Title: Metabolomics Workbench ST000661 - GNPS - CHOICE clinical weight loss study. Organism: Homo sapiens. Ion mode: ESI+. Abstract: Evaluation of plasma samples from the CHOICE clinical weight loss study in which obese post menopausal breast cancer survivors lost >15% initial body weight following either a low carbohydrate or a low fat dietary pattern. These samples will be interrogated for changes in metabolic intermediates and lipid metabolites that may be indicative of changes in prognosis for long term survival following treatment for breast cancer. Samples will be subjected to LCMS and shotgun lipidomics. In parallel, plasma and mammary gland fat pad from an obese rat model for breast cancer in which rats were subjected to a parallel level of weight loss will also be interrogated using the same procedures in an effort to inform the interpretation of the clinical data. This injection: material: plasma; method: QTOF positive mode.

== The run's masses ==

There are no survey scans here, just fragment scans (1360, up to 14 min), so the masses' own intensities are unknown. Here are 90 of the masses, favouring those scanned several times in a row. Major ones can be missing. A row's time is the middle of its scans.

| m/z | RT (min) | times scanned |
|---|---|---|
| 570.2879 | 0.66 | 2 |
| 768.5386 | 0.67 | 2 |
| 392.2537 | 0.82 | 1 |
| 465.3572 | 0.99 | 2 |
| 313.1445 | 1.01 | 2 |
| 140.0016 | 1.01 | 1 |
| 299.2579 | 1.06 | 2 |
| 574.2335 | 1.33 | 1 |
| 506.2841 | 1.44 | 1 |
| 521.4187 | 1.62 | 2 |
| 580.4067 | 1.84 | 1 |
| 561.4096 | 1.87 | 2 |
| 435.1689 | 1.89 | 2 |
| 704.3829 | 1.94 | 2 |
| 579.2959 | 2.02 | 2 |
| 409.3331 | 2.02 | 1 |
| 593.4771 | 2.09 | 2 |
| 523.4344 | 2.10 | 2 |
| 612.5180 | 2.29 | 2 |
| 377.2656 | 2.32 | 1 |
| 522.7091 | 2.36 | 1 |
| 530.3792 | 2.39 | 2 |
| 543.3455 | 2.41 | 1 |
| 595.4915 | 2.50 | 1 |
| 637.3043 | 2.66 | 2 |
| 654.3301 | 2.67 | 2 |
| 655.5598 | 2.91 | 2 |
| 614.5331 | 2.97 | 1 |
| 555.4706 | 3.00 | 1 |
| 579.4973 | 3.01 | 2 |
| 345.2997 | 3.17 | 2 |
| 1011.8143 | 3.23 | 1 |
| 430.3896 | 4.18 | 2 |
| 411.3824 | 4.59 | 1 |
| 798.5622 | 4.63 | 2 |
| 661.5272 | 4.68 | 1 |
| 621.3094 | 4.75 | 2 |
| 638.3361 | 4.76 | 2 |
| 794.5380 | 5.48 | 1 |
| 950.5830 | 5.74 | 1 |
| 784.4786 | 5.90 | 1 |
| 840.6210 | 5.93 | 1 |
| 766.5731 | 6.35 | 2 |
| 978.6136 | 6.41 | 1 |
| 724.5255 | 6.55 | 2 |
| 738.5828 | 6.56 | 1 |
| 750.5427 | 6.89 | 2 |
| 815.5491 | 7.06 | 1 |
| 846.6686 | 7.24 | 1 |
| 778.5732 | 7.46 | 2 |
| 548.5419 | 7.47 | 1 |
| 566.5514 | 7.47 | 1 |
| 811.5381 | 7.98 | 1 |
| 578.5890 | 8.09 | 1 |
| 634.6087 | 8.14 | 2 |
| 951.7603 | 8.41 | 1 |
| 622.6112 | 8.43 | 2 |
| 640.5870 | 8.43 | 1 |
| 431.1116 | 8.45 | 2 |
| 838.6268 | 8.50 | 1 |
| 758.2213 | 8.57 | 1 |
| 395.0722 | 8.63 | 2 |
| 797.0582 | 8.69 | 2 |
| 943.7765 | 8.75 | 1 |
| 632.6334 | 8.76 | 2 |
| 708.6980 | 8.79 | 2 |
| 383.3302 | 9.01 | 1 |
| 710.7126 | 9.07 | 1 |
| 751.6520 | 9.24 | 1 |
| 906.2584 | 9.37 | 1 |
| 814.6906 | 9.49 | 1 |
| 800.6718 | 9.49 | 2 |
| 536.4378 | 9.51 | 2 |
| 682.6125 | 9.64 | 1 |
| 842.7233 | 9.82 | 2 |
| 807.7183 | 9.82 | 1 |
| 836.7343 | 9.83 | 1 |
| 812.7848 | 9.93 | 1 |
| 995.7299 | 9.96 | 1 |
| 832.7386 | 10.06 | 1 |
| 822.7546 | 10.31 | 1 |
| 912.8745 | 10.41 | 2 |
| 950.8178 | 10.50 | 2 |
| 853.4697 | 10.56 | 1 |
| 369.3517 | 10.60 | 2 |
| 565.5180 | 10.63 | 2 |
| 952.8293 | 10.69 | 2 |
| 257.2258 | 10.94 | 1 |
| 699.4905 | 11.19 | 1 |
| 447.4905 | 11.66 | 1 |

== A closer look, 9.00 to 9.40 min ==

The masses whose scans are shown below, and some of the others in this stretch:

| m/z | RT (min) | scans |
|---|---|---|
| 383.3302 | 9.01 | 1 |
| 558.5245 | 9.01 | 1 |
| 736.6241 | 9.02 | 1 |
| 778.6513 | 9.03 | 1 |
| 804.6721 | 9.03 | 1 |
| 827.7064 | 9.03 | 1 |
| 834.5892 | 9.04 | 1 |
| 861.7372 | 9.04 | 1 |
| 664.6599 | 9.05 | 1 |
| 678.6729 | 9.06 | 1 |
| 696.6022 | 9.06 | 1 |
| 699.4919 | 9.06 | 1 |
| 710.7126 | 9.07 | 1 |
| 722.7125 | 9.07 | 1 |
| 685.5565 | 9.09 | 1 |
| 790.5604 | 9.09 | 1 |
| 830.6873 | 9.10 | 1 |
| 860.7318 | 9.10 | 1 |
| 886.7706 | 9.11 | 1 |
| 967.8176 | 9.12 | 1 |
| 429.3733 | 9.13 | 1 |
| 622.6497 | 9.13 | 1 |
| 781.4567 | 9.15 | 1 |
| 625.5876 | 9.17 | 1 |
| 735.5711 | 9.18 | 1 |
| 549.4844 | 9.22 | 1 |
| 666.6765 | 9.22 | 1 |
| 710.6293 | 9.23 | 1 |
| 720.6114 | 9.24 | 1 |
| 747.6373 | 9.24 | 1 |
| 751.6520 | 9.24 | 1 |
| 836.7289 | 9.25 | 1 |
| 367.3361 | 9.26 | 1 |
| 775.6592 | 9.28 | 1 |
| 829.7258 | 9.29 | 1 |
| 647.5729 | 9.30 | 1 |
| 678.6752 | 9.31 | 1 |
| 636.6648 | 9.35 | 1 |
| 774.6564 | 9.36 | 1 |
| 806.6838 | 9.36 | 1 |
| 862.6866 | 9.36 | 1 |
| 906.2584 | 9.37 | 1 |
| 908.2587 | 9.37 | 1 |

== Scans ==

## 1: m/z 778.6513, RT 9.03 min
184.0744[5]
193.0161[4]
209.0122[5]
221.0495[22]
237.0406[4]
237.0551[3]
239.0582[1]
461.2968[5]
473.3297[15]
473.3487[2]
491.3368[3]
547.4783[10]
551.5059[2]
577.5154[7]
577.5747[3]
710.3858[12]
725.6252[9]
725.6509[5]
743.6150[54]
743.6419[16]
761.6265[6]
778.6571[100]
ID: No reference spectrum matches. No formula scored well. Mass differences fit NH3 to 761.6265, H2O + NH3 to 743.6150.

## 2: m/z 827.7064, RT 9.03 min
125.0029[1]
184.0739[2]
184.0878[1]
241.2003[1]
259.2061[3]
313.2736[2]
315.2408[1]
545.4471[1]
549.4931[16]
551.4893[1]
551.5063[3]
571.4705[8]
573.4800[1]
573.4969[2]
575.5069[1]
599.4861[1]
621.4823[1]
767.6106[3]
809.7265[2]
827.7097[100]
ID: Ion formula probably C48H95N2O8+. This scan alone may not settle the call.

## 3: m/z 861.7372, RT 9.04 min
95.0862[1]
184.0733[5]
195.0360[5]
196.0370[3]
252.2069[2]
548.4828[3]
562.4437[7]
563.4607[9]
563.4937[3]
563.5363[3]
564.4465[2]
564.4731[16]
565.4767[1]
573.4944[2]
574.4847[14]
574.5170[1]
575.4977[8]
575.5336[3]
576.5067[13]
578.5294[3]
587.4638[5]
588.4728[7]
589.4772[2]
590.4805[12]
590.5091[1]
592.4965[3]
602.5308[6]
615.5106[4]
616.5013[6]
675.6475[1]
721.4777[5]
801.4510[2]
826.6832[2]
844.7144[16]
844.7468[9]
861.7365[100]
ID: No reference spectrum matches. No formula scored well. Mass differences fit NH3 to 844.7144. Low-mass fragments fit 95.0862 C7H11+.

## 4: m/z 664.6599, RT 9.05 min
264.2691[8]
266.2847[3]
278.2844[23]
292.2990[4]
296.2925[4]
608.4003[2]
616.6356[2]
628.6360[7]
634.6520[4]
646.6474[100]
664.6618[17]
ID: Ion formula C43H86NO3+; adduct and structure open. This scan alone may not settle the call.

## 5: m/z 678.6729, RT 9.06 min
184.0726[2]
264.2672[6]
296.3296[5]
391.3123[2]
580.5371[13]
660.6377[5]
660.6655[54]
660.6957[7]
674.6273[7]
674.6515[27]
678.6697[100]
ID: Likely inorganic or metal-containing ion.

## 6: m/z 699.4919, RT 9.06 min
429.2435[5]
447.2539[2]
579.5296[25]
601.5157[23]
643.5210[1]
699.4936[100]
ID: Ion formula probably C37H73NaO8P+. Another ion of the same compound would help confirm this.

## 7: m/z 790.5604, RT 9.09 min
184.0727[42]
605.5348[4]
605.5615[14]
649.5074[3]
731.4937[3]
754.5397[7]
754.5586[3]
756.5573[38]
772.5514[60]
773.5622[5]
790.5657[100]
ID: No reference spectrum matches. No formula scored well. Mass differences fit H2O to 772.5514, 2 H2O to 754.5397.

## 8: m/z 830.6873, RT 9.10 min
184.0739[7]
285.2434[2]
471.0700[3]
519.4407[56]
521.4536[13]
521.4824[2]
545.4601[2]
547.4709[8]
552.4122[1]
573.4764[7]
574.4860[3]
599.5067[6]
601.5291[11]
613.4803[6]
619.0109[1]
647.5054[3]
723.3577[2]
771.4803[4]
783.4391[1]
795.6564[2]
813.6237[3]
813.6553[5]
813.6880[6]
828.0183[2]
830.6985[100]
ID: Ion formula probably C51H92NO7+.
Assigned peaks: 519.4407 C33H59O4+; 547.4709 C35H63O4+; 574.4860 C36H64NO4+; 599.5067 C39H67O4+; 813.6880 C51H91NO6+•; 830.6985 C51H92NO7+ precursor

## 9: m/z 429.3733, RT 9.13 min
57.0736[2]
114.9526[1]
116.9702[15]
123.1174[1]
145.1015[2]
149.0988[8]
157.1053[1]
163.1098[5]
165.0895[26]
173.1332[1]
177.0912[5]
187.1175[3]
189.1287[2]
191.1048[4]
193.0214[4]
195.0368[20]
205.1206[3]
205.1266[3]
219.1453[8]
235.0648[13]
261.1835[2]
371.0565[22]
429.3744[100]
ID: Ion formula C29H49O2+; adduct and structure open. This scan alone may not settle the call.

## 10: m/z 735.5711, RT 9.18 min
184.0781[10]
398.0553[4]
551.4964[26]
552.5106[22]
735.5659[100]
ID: Ion formula probably C49H76NaO3+. Another ion of the same compound would help confirm this.

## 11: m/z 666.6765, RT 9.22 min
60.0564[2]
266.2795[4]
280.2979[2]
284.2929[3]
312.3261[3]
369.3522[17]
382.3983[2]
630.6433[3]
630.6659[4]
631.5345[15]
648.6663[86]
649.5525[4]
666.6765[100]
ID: Ion C43H88NO3+, likely [M+H]+ of C43H87NO3; structure open.
Assigned peaks: 312.3261 C20H42NO+; 648.6663 C43H86NO2+ (loss of H2O); 666.6765 C43H88NO3+ precursor

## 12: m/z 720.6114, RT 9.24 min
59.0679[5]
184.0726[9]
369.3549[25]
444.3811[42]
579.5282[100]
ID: Ion formula C42H83NNaO6+; adduct and structure open. Another ion of the same compound would help confirm this.

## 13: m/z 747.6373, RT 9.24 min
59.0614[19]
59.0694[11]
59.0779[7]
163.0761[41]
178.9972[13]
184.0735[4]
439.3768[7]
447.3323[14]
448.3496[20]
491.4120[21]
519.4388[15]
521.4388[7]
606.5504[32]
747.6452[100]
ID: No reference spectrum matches. Tentative formulas, best first: C42H88N2O6P+ 0.22.

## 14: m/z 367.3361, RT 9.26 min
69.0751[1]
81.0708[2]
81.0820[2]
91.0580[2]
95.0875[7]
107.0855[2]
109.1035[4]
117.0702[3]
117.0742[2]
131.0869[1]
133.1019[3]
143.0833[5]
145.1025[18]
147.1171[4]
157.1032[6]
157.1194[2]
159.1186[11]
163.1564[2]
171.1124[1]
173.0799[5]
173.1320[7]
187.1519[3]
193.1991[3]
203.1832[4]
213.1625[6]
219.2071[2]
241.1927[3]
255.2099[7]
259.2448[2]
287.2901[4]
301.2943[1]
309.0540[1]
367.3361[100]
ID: Ion formula C27H43+; adduct and structure open.

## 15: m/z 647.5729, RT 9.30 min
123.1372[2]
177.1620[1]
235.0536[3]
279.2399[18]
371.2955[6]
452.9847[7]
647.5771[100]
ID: Ion formula probably C45H75O2+. This scan alone may not settle the call.

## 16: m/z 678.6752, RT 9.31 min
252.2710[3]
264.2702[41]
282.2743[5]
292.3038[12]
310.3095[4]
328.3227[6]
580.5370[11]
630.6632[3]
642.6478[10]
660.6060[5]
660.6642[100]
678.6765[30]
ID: Ion formula probably C44H88NO3+. Another ion of the same compound would help confirm this.
Assigned peaks: 264.2702 C18H34N+; 328.3227 C20H42NO2+; 660.6642 C44H86NO2+ (loss of H2O); 678.6765 C44H88NO3+ precursor

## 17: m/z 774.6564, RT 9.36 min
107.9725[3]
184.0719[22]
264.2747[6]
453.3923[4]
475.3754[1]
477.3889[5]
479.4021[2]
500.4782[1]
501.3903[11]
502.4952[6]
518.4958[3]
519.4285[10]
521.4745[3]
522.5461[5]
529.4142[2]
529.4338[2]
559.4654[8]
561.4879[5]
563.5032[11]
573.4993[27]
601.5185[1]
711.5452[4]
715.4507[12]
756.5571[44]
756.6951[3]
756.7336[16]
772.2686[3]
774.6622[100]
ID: Ion formula probably C44H90N2O6P+. What was isolated is the M+1 isotope of that ion.

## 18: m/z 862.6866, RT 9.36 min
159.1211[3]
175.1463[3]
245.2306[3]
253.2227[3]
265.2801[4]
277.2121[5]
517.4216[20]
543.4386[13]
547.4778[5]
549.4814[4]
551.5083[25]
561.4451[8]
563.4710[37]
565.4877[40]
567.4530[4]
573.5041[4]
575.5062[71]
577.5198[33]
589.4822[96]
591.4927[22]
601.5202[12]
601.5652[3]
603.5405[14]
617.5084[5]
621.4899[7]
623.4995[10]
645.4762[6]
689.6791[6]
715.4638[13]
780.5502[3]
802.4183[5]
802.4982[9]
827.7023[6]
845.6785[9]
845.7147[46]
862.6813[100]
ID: Ion formula C55H92NO6+; adduct and structure open. Class: Glycerolipids.
Assigned peaks: 551.5083 C38H65NO+•; 563.4710 C38H61NO2+•; 565.4877 C38H63NO2+•; 573.5041 C41H65O+; 575.5062 C37H67O4+; 577.5198 C37H69O4+; 589.4822 C37H65O5+; 601.5202 C39H69O4+; 603.5405 C42H69NO+•; 621.4899 C41H65O4+

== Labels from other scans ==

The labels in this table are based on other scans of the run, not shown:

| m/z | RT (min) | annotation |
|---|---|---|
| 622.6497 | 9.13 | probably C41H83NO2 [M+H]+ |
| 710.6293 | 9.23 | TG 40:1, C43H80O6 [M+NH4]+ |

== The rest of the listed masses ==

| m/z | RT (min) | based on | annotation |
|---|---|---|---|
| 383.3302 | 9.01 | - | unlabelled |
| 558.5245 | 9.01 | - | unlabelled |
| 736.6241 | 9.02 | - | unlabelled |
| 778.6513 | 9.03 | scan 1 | unlabelled |
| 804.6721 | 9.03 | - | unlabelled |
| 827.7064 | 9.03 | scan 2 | tentatively C48H95N2O8+ |
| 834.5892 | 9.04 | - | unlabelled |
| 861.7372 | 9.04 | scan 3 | unlabelled |
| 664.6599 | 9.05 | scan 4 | probably C43H86NO3+ |
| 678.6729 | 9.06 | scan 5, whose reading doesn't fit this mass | unlabelled |
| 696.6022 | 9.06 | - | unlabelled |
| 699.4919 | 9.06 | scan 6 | tentatively C37H73NaO8P+ |
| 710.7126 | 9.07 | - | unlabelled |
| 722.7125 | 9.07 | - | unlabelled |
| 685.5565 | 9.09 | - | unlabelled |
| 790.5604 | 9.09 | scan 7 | unlabelled |
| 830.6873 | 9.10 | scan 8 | tentatively C51H92NO7+ |
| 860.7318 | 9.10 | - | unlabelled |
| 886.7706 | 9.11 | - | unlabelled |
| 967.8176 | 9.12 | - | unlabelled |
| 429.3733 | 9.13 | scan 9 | probably C29H49O2+ |
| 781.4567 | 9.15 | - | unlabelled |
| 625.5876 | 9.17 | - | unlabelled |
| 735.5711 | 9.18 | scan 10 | tentatively C49H76NaO3+ |
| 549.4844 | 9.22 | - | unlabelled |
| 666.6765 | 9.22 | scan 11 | probably C43H87NO3 [M+H]+ |
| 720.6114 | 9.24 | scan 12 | probably C42H83NNaO6+ |
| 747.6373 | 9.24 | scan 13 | unlabelled |
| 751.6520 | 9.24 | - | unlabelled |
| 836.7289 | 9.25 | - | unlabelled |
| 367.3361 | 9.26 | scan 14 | probably C27H43+ |
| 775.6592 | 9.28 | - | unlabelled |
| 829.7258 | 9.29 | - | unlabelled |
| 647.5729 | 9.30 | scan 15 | tentatively C45H75O2+ |
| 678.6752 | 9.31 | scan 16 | tentatively C44H88NO3+ |
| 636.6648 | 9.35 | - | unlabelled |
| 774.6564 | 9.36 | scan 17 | perhaps an isotope peak of C44H90N2O6P+ |
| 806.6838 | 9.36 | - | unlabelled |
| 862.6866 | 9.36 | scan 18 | C55H92NO6+ |
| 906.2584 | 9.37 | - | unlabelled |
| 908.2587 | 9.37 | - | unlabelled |